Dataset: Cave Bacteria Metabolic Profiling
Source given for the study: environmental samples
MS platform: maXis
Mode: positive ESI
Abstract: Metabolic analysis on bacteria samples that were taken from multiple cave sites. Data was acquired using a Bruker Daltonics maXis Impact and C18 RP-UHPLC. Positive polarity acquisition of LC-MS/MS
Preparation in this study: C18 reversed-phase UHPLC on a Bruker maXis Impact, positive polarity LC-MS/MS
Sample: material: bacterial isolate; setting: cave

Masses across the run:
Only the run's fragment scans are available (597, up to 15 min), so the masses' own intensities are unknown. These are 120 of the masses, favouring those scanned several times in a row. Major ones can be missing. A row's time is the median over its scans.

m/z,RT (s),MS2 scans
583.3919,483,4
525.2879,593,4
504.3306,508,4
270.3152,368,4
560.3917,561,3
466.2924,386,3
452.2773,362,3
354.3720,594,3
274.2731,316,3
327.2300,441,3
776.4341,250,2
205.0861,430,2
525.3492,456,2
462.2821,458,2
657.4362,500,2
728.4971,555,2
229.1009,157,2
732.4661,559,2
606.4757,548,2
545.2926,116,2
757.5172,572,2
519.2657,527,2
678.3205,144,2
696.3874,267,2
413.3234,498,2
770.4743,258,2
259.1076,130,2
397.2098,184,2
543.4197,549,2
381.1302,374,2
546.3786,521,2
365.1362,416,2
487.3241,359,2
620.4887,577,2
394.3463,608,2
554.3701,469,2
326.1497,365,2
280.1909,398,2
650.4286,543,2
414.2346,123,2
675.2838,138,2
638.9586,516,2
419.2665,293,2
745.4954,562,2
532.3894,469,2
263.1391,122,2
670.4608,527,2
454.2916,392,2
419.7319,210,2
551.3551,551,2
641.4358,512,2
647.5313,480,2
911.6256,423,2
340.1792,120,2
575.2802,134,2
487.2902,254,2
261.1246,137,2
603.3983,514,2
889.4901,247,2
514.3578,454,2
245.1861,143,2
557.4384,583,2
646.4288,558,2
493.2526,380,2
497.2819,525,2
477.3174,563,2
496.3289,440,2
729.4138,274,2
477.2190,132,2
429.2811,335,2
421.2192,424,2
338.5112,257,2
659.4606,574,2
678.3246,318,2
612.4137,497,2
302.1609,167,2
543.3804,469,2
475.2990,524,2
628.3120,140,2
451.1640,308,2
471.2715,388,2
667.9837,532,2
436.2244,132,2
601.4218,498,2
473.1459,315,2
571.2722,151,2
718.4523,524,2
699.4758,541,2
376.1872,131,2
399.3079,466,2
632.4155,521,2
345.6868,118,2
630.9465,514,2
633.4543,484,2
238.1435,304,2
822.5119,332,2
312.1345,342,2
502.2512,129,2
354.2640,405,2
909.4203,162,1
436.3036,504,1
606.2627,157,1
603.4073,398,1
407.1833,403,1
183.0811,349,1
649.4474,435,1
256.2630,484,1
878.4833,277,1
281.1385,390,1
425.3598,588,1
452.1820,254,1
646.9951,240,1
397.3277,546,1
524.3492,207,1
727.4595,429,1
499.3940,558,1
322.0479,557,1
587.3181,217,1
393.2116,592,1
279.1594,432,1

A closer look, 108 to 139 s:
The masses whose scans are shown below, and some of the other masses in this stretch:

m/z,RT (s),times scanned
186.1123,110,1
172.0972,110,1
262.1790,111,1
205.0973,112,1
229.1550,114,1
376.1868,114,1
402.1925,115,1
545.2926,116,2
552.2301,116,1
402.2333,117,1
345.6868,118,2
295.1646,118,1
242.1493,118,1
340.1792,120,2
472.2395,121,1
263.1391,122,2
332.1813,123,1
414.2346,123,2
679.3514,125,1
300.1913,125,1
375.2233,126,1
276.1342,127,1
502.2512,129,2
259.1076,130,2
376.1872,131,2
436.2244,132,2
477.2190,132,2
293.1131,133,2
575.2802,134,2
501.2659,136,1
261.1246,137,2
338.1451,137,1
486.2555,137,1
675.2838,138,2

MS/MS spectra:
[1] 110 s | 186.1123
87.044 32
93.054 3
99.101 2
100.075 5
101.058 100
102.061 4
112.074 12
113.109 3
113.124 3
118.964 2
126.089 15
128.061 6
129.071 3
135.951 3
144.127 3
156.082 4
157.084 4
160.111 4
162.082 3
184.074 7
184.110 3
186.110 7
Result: Ion formula C9H16NO3+; adduct and structure open. A better scan would help confirm this. Confidence 0.97.
Assigned peaks: 101.058: C5H9O2+ loss of C4H7NO | 100.075: C5H10NO+ loss of C4H6O2 | 87.044: C4H7O2+ loss of C5H9NO

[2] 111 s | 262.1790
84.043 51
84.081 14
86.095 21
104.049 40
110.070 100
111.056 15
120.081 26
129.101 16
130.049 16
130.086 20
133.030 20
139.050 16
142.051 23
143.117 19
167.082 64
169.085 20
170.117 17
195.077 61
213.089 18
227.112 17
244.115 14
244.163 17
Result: Tentative composition C16H24NO2+. A better scan would help confirm this. Some main peaks are unassigned, so the spectrum may be mixed.

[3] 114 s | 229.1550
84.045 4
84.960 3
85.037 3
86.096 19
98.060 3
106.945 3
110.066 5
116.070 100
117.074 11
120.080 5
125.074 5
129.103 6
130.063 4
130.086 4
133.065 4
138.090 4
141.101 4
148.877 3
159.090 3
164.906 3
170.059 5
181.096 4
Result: Ion formula C11H21N2O3+; adduct and structure open. Confidence 0.98. Likely class: Carboxylic acids and derivatives. May be an in-source fragment.
Assigned peaks: 130.086: C6H12NO2+ loss of C5H9NO | 129.103: C6H13N2O+ | 120.080: C8H10N+ | 116.070: C5H10NO2+ | 86.096: C5H12N+

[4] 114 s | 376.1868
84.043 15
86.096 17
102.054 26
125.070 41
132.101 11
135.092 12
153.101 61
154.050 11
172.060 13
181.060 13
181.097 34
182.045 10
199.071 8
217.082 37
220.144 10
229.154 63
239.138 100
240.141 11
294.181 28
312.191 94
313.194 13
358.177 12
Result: Tentative composition C16H30N3O5S+. Confidence 0.66.
Assigned peaks: 358.177: C16H28N3O4S+ loss of H2O | 312.191: C15H26N3O4+ loss of CH4OS | 294.181: C15H24N3O3+ | 239.138: C12H19N2O3+ | 229.154: C11H21N2O3+ | 220.144: C12H18N3O+ | 217.082: C8H13N2O5+ | 199.071: C8H11N2O4+ | 182.045: C8H8NO4+ | 181.097: C9H13N2O2+ | 181.060: C8H9N2O3+ | 172.060: C7H10NO4+ | 154.050: C7H8NO3+ | 153.101: C8H13N2O+ | 135.092: C8H11N2+ | 132.101: C6H14NO2+ | 125.070: C6H9N2O+ | 102.054: C4H8NO2+ | 86.096: C5H12N+ | 84.043: C4H6NO+

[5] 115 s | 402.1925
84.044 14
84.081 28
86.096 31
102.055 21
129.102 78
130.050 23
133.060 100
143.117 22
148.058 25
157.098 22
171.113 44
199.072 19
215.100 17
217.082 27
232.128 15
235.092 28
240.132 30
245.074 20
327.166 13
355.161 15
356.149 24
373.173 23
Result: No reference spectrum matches. No formula scored well. Mass differences fit C2H6O to 356.149. Low-mass fragments fit 102.055 C4H8NO2+, 86.096 C5H12N+, 84.081 C5H10N+. Possible markers: 86.096 (leucine or isoleucine immonium), 84.081 (lysine or pipecolate immonium).

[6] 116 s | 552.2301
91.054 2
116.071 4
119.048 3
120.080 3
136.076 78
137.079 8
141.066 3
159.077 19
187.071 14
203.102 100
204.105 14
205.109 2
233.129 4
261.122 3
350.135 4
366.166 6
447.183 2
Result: [M+H]+ of C24H33N5O10; a weak lead is CC(NC(=O)C(N)CC(=O)O)C(=O)NC(Cc1ccc(O)cc1)C(=O)N1CCCC1C(=O)NC(CO)C(=O)O or something close to it. Confidence 0.54. Likely class: Polypeptides.
Assigned peaks: 203.102: C8H15N2O4+ | 187.071: C7H11N2O4+ | 159.077: C6H11N2O3+ | 136.076: C8H10NO+

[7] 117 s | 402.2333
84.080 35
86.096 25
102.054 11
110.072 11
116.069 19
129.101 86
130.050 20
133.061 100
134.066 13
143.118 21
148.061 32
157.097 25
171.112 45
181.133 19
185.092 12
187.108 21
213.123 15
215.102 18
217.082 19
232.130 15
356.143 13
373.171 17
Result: C17H32N5O6+; most likely C17H31N5O6 as [M+H]+. No structure assigned. A better scan would help confirm this. Confidence 0.93.
Assigned peaks: 232.130: C9H18N3O4+ | 217.082: C8H13N2O5+ | 215.102: C9H15N2O4+ | 213.123: C10H17N2O3+ | 187.108: C8H15N2O3+ | 185.092: C8H13N2O3+ | 181.133: C10H17N2O+ | 171.112: C8H15N2O2+ | 157.097: C7H13N2O2+ | 143.118: C7H15N2O+ | 133.061: C4H9N2O3+ | 130.050: C5H8NO3+ | 129.101: C6H13N2O+ | 110.072: C5H8N3+ | 102.054: C4H8NO2+ | 86.096: C5H12N+ | 84.080: C5H10N+

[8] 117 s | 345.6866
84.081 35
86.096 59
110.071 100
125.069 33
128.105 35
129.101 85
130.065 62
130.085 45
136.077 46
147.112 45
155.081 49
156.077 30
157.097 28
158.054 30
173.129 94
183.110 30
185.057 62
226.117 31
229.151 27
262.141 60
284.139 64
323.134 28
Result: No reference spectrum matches. No formula scored well. Low-mass fragments fit 86.096 C5H12N+, 84.081 C5H10N+. Possible markers: 86.096 (leucine or isoleucine immonium), 84.081 (lysine or pipecolate immonium).

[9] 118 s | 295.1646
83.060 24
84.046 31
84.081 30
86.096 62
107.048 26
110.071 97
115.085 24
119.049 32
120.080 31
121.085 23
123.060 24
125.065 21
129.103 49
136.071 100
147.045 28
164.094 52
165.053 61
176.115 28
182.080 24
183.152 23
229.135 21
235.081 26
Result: Ion formula C15H23N2O4+; adduct and structure open. Confidence 0.93. Likely class: Carboxylic acids and derivatives. A better scan would help confirm this.
Assigned peaks: 229.135: C14H17N2O+ | 182.080: C9H12NO3+ | 165.053: C9H9O3+ | 147.045: C9H7O2+ | 129.103: C6H13N2O+ | 121.085: C5H13O3+ | 120.080: C8H10N+ | 119.049: C8H7O+ | 115.085: C5H11N2O+ | 107.048: C7H7O+ | 86.096: C5H12N+ | 84.081: C5H10N+ | 84.046: C4H6NO+ | 83.060: C4H7N2+

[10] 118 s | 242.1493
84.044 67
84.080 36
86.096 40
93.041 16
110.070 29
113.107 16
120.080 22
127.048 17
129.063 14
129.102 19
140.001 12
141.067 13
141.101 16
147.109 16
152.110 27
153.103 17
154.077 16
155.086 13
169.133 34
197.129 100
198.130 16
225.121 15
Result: C11H20N3O3+; most likely C11H19N3O3 as [M+H]+. No structure assigned. Confidence 0.73. Likely class: Carboxylic acids and derivatives. A better scan would help confirm this.
Ranked candidates for C11H19N3O3 [M+H]+: CC(C)CC1NC(=O)C(CCC(N)=O)NC1=O: 0.30 | other: 0.70
Assigned peaks: 225.121: C11H17N2O3+ loss of NH3 | 197.129: C10H17N2O2+ loss of CH3NO | 169.133: C9H17N2O+ loss of C2H3NO2 | 153.103: C8H13N2O+ loss of C3H7NO2 | 141.101: C7H13N2O+ | 141.067: C6H9N2O2+ | 129.102: C6H13N2O+ | 120.080: C8H10N+ | 113.107: C6H13N2+ | 110.070: C5H8N3+ | 86.096: C5H12N+ | 84.080: C5H10N+ | 84.044: C4H6NO+

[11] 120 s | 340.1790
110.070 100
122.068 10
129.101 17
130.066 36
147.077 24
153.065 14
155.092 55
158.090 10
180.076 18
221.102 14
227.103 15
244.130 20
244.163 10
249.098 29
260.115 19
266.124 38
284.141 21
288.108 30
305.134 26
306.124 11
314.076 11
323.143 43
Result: Likely metal adduct ion. Confidence 0.62.

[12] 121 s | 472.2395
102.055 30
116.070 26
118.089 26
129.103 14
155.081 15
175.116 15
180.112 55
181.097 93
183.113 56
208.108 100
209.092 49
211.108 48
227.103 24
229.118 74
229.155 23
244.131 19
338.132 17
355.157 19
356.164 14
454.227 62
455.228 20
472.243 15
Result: Tentative composition C20H34N5O8+. Confidence 0.72.
Ranked candidates for C20H33N5O8 [M+H]+: CC(C)C(NC(=O)C(CCC(=O)O)NC(=O)C1CCCN1C(=O)C(N)CCC(N)=O)C(=O)O (in silico): 0.13 | CC(C)C(NC(=O)C(CCC(=O)O)NC(=O)C(CCC(N)=O)NC(=O)C1CCCN1)C(=O)O (in silico): 0.03 | other: 0.84
Assigned peaks: 472.243: precursor | 454.227: C20H32N5O7+ loss of H2O | 356.164: C19H22N3O4+ | 229.155: C11H21N2O3+ | 229.118: C10H17N2O4+ | 227.103: C10H15N2O4+ | 211.108: C10H15N2O3+ | 209.092: C10H13N2O3+ | 208.108: C10H14N3O2+ | 183.113: C9H15N2O2+ | 181.097: C9H13N2O2+ | 180.112: C9H14N3O+ | 155.081: C7H11N2O2+ | 129.103: C6H13N2O+ | 116.070: C5H10NO2+ | 102.055: C4H8NO2+

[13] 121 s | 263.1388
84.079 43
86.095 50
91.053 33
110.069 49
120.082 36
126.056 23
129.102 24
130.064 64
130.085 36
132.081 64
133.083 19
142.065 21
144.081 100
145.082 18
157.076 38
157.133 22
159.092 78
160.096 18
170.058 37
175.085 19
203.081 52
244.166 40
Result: C14H19N2O3+; most likely C14H18N2O3 as [M+H]+. No structure assigned. Confidence 0.84.
Assigned peaks: 203.081: C11H11N2O2+ loss of C3H8O | 175.085: C10H11N2O+ loss of C4H8O2 | 159.092: C10H11N2+ | 157.076: C10H9N2+ | 144.081: C10H10N+ | 142.065: C10H8N+ | 132.081: C9H10N+ | 130.085: C6H12NO2+ | 130.064: C9H8N+ | 129.102: C6H13N2O+ | 126.056: C6H8NO2+ | 120.082: C8H10N+ | 91.053: C7H7+ | 86.095: C5H12N+ | 84.079: C5H10N+

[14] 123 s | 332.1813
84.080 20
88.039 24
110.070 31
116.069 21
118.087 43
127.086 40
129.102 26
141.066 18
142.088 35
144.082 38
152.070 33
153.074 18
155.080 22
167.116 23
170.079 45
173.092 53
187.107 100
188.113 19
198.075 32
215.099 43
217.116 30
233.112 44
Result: C14H26N3O6+; most likely C14H25N3O6 as [M+H]+. No structure assigned. Confidence 0.94.
Ranked candidates for C14H25N3O6 [M+H]+: Asp-Val-Val, CC(C)C(NC(=O)C(NC(=O)C(N)CC(=O)O)C(C)C)C(=O)O: 0.11 | other: 0.89
Assigned peaks: 233.112: C9H17N2O5+ loss of C5H9NO | 217.116: C9H17N2O4+ | 198.075: C9H12NO4+ | 187.107: C8H15N2O3+ | 173.092: C7H13N2O3+ | 170.079: C3H12N3O5+ | 167.116: C9H15N2O+ | 155.080: C7H11N2O2+ | 152.070: C8H10NO2+ | 144.082: C10H10N+ | 142.088: C7H12NO2+ | 141.066: C6H9N2O2+ | 129.102: C6H13N2O+ | 127.086: C6H11N2O+ | 118.087: C5H12NO2+ | 110.070: C5H8N3+ | 88.039: C3H6NO2+ | 84.080: C5H10N+

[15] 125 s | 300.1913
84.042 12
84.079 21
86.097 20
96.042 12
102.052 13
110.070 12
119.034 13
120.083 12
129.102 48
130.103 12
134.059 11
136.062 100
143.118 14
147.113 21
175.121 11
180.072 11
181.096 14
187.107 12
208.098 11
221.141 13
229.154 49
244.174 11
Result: C14H26N3O4+; most likely C14H25N3O4 as [M+H]+. No structure assigned. A better scan would help confirm this. Confidence 0.71.
Ranked candidates for C14H25N3O4 [M+H]+: Ala-Pro-Ile, CCC(C)C(NC(=O)C1CCCN1C(=O)C(C)N)C(=O)O: 0.23 | Ala-Pro-Leu, CC(C)CC(NC(=O)C1CCCN1C(=O)C(C)N)C(=O)O: 0.09 | other: 0.68
Assigned peaks: 229.154: C11H21N2O3+ loss of C3H5NO | 208.098: C11H14NO3+ | 187.107: C8H15N2O3+ | 181.096: C9H13N2O2+ | 147.113: C6H15N2O2+ | 143.118: C7H15N2O+ | 136.062: C4H10NO4+ | 134.059: C8H8NO+ | 129.102: C6H13N2O+ | 119.034: C4H7O4+ | 110.070: C5H8N3+ | 86.097: C5H12N+

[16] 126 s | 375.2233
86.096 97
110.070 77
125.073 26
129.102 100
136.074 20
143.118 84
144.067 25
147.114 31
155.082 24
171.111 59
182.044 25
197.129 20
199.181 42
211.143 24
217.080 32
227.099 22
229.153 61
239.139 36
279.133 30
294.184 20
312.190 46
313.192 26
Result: C16H31N4O6+; most likely C16H30N4O6 as [M+H]+. No structure assigned. A better scan would help confirm this. Confidence 0.71.
Assigned peaks: 312.190: C15H26N3O4+ loss of CH5NO2 | 294.184: C15H24N3O3+ | 239.139: C12H19N2O3+ | 229.153: C11H21N2O3+ | 227.099: C5H15N4O6+ | 217.080: C8H13N2O5+ | 211.143: C11H19N2O2+ | 199.181: C11H23N2O+ | 197.129: C10H17N2O2+ | 171.111: C8H15N2O2+ | 155.082: C7H11N2O2+ | 147.114: C6H15N2O2+ | 144.067: C6H10NO3+ | 143.118: C7H15N2O+ | 129.102: C6H13N2O+ | 125.073: C6H9N2O+ | 110.070: C5H8N3+ | 86.096: C5H12N+

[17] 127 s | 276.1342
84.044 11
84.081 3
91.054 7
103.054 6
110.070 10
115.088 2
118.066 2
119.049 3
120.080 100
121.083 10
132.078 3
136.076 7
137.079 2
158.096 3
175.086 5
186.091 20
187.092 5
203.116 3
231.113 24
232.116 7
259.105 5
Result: [M+H]+ of C14H17N3O3; a weak lead is Cyclo(S-Phe-S-Gln), NC(=O)CCC1NC(=O)C(Cc2ccccc2)NC1=O or something close to it. Confidence 0.64. Likely class: Carboxylic acids and derivatives.
Assigned peaks: 259.105: C14H15N2O3+ loss of NH3 | 231.113: C13H15N2O2+ loss of CH3NO | 186.091: C12H12NO+ loss of C2H6N2O2 | 175.086: C10H11N2O+ | 136.076: C8H10NO+ | 120.080: C8H10N+ | 110.070: C5H8N3+ | 103.054: C8H7+ | 91.054: C7H7+ | 84.044: C4H6NO+

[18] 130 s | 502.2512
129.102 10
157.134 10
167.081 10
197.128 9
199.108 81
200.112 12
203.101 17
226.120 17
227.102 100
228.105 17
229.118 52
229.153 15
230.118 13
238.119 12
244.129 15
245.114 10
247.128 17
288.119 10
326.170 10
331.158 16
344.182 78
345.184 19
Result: C21H36N5O9+; most likely C21H35N5O9 as [M+H]+. No structure assigned. Confidence 0.87.
Ranked candidates for C21H35N5O9 [M+H]+: CC(N)C(=O)NC(CO)C(=O)N1CCCC1C(=O)NC(CCC(=O)O)C(=O)NC(C(=O)O)C(C)C (in silico): 0.10 | other: 0.90
Assigned peaks: 288.119: C11H18N3O6+ | 247.128: C10H19N2O5+ | 245.114: C10H17N2O5+ | 244.129: C10H18N3O4+ | 238.119: C11H16N3O3+ | 229.153: C11H21N2O3+ | 229.118: C10H17N2O4+ | 227.102: C10H15N2O4+ | 226.120: C10H16N3O3+ | 199.108: C9H15N2O3+ | 197.128: C10H17N2O2+ | 167.081: C8H11N2O2+ | 157.134: C8H17N2O+ | 129.102: C6H13N2O+

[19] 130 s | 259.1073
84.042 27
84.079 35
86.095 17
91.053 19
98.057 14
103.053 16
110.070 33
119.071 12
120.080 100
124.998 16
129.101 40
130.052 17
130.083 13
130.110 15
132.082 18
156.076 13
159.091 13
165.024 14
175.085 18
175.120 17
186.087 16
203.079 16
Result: Comes out with scan 17, and together they fit one molecule, C14H17N3O3, as [M+H]+ there and [M+H-NH3]+ here. So this ion is probably C14H15N2O3+.

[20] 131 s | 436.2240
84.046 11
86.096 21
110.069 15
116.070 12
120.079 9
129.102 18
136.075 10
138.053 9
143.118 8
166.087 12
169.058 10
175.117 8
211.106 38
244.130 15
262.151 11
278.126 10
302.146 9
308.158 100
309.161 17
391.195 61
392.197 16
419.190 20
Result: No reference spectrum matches. No formula scored well. Low-mass fragments fit 116.070 C5H10NO2+, 86.096 C5H12N+, 84.046 C4H6NO+. Possible markers: 86.096 (leucine or isoleucine immonium).

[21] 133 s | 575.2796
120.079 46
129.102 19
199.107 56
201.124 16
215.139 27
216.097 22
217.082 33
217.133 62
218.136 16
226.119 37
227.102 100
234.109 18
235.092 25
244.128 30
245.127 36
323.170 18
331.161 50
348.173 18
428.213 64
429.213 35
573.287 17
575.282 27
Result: [M+H]+ of C27H38N6O8; a weak lead is NC(=O)CCC(NC(=O)C1CCCN1C(=O)C1CCCN1C(=O)C(N)Cc1ccccc1)C(=O)NC(CO)C(=O)O or something close to it. Confidence 0.69. Likely class: Polypeptides.
Assigned peaks: 575.282: precursor | 244.128: C10H18N3O4+ | 234.109: C8H16N3O5+ | 226.119: C10H16N3O3+ | 217.133: C13H17N2O+ | 216.097: C8H14N3O4+ | 215.139: C10H19N2O3+ | 201.124: C9H17N2O3+ | 199.107: C9H15N2O3+ | 129.102: C6H13N2O+ | 120.079: C8H10N+

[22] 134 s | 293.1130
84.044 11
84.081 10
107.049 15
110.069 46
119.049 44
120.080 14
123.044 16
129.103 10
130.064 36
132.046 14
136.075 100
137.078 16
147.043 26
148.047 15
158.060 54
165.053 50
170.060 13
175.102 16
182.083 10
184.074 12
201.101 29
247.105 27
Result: C14H17N2O5+; most likely C14H16N2O5 as [M+H]+. No structure assigned. Confidence 0.84. Likely class: Carboxylic acids and derivatives.
Assigned peaks: 247.105: C13H15N2O3+ loss of CH2O2 | 201.101: C12H13N2O+ loss of C2H4O4 | 182.083: C9H12NO3+ | 170.060: C11H8NO+ | 165.053: C9H9O3+ | 158.060: C10H8NO+ | 147.043: C9H7O2+ | 136.075: C8H10NO+ | 132.046: C8H6NO+ | 130.064: C9H8N+ | 129.103: C6H13N2O+ | 123.044: C7H7O2+ | 120.080: C8H10N+ | 119.049: C8H7O+ | 107.049: C7H7O+ | 84.081: C5H10N+ | 84.044: C4H6NO+

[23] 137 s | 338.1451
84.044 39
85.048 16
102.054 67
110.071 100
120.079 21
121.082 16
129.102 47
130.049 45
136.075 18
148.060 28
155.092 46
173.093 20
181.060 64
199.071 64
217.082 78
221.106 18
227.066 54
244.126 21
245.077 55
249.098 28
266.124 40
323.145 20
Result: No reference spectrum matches. No formula scored well. Low-mass fragments fit 102.054 C4H8NO2+.

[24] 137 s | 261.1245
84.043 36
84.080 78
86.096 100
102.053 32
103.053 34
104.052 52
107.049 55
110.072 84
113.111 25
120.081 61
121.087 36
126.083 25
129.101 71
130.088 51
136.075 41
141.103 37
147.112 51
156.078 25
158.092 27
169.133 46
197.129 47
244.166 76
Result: [M+H]+ of C14H16N2O3; a weak lead is cyclo(tyrosyl-prolyl), O=C1NC(Cc2ccc(O)cc2)C(=O)N2CCCC12 or something close to it. A better scan would help confirm this. Confidence 0.63.
Assigned peaks: 141.103: C7H13N2O+ | 136.075: C8H10NO+ | 130.088: C6H12NO2+ | 129.101: C6H13N2O+ | 120.081: C8H10N+ | 107.049: C7H7O+ | 103.053: C8H7+ | 102.053: C4H8NO2+ | 86.096: C5H12N+ | 84.080: C5H10N+

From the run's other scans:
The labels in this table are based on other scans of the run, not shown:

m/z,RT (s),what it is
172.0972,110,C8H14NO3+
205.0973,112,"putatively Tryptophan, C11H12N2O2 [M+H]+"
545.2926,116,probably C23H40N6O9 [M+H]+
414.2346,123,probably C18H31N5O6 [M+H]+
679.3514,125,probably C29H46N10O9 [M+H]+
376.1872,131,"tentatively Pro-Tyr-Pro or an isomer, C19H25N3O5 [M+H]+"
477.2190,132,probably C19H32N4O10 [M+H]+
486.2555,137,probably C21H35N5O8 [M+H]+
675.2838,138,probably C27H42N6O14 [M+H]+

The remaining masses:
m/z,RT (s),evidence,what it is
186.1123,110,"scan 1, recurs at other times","probably C9H16NO3+ (perhaps background, or a peak's tail)"
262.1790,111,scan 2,tentatively C16H24NO2+ (the spectrum may be mixed)
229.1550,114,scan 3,C11H21N2O3+
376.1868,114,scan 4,tentatively C16H30N3O5S+
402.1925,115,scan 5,unassigned
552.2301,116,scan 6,"tentatively CC(NC(=O)C(N)CC(=O)O)C(=O)NC(Cc1ccc(O)cc1)C(=O)N1CCCC1C(=O)NC(CO)C(=O)O or an isomer, C24H33N5O10 [M+H]+"
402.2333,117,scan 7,probably C17H31N5O6 [M+H]+
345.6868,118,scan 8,unassigned
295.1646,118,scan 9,probably C15H23N2O4+
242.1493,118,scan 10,probably C11H19N3O3 [M+H]+
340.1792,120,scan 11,probably a metal adduct ion
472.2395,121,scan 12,tentatively C20H34N5O8+
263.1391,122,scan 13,probably C14H18N2O3 [M+H]+
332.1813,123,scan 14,probably C14H25N3O6 [M+H]+
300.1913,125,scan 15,probably C14H25N3O4 [M+H]+
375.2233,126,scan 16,probably C16H30N4O6 [M+H]+
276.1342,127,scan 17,"tentatively Cyclo(S-Phe-S-Gln) or an isomer, C14H17N3O3 [M+H]+"
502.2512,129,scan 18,probably C21H35N5O9 [M+H]+
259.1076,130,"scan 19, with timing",probably [M+H-NH3]+ of the molecule that gives 276.1342 (tentatively Cyclo(S-Phe-S-Gln) or an isomer)
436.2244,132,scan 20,unassigned
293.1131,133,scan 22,probably C14H16N2O5 [M+H]+
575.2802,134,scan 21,"tentatively NC(=O)CCC(NC(=O)C1CCCN1C(=O)C1CCCN1C(=O)C(N)Cc1ccccc1)C(=O)NC(CO)C(=O)O or an isomer, C27H38N6O8 [M+H]+"
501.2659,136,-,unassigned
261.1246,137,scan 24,"tentatively cyclo(tyrosyl-prolyl) or an isomer, C14H16N2O3 [M+H]+"
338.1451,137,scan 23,unassigned

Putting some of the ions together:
- At 127 s, 2 masses probably come from one molecule, tentatively Cyclo(S-Phe-S-Gln) or an isomer (C14H17N3O3): 276.1342 [M+H]+ and 259.1076 [M+H-NH3]+.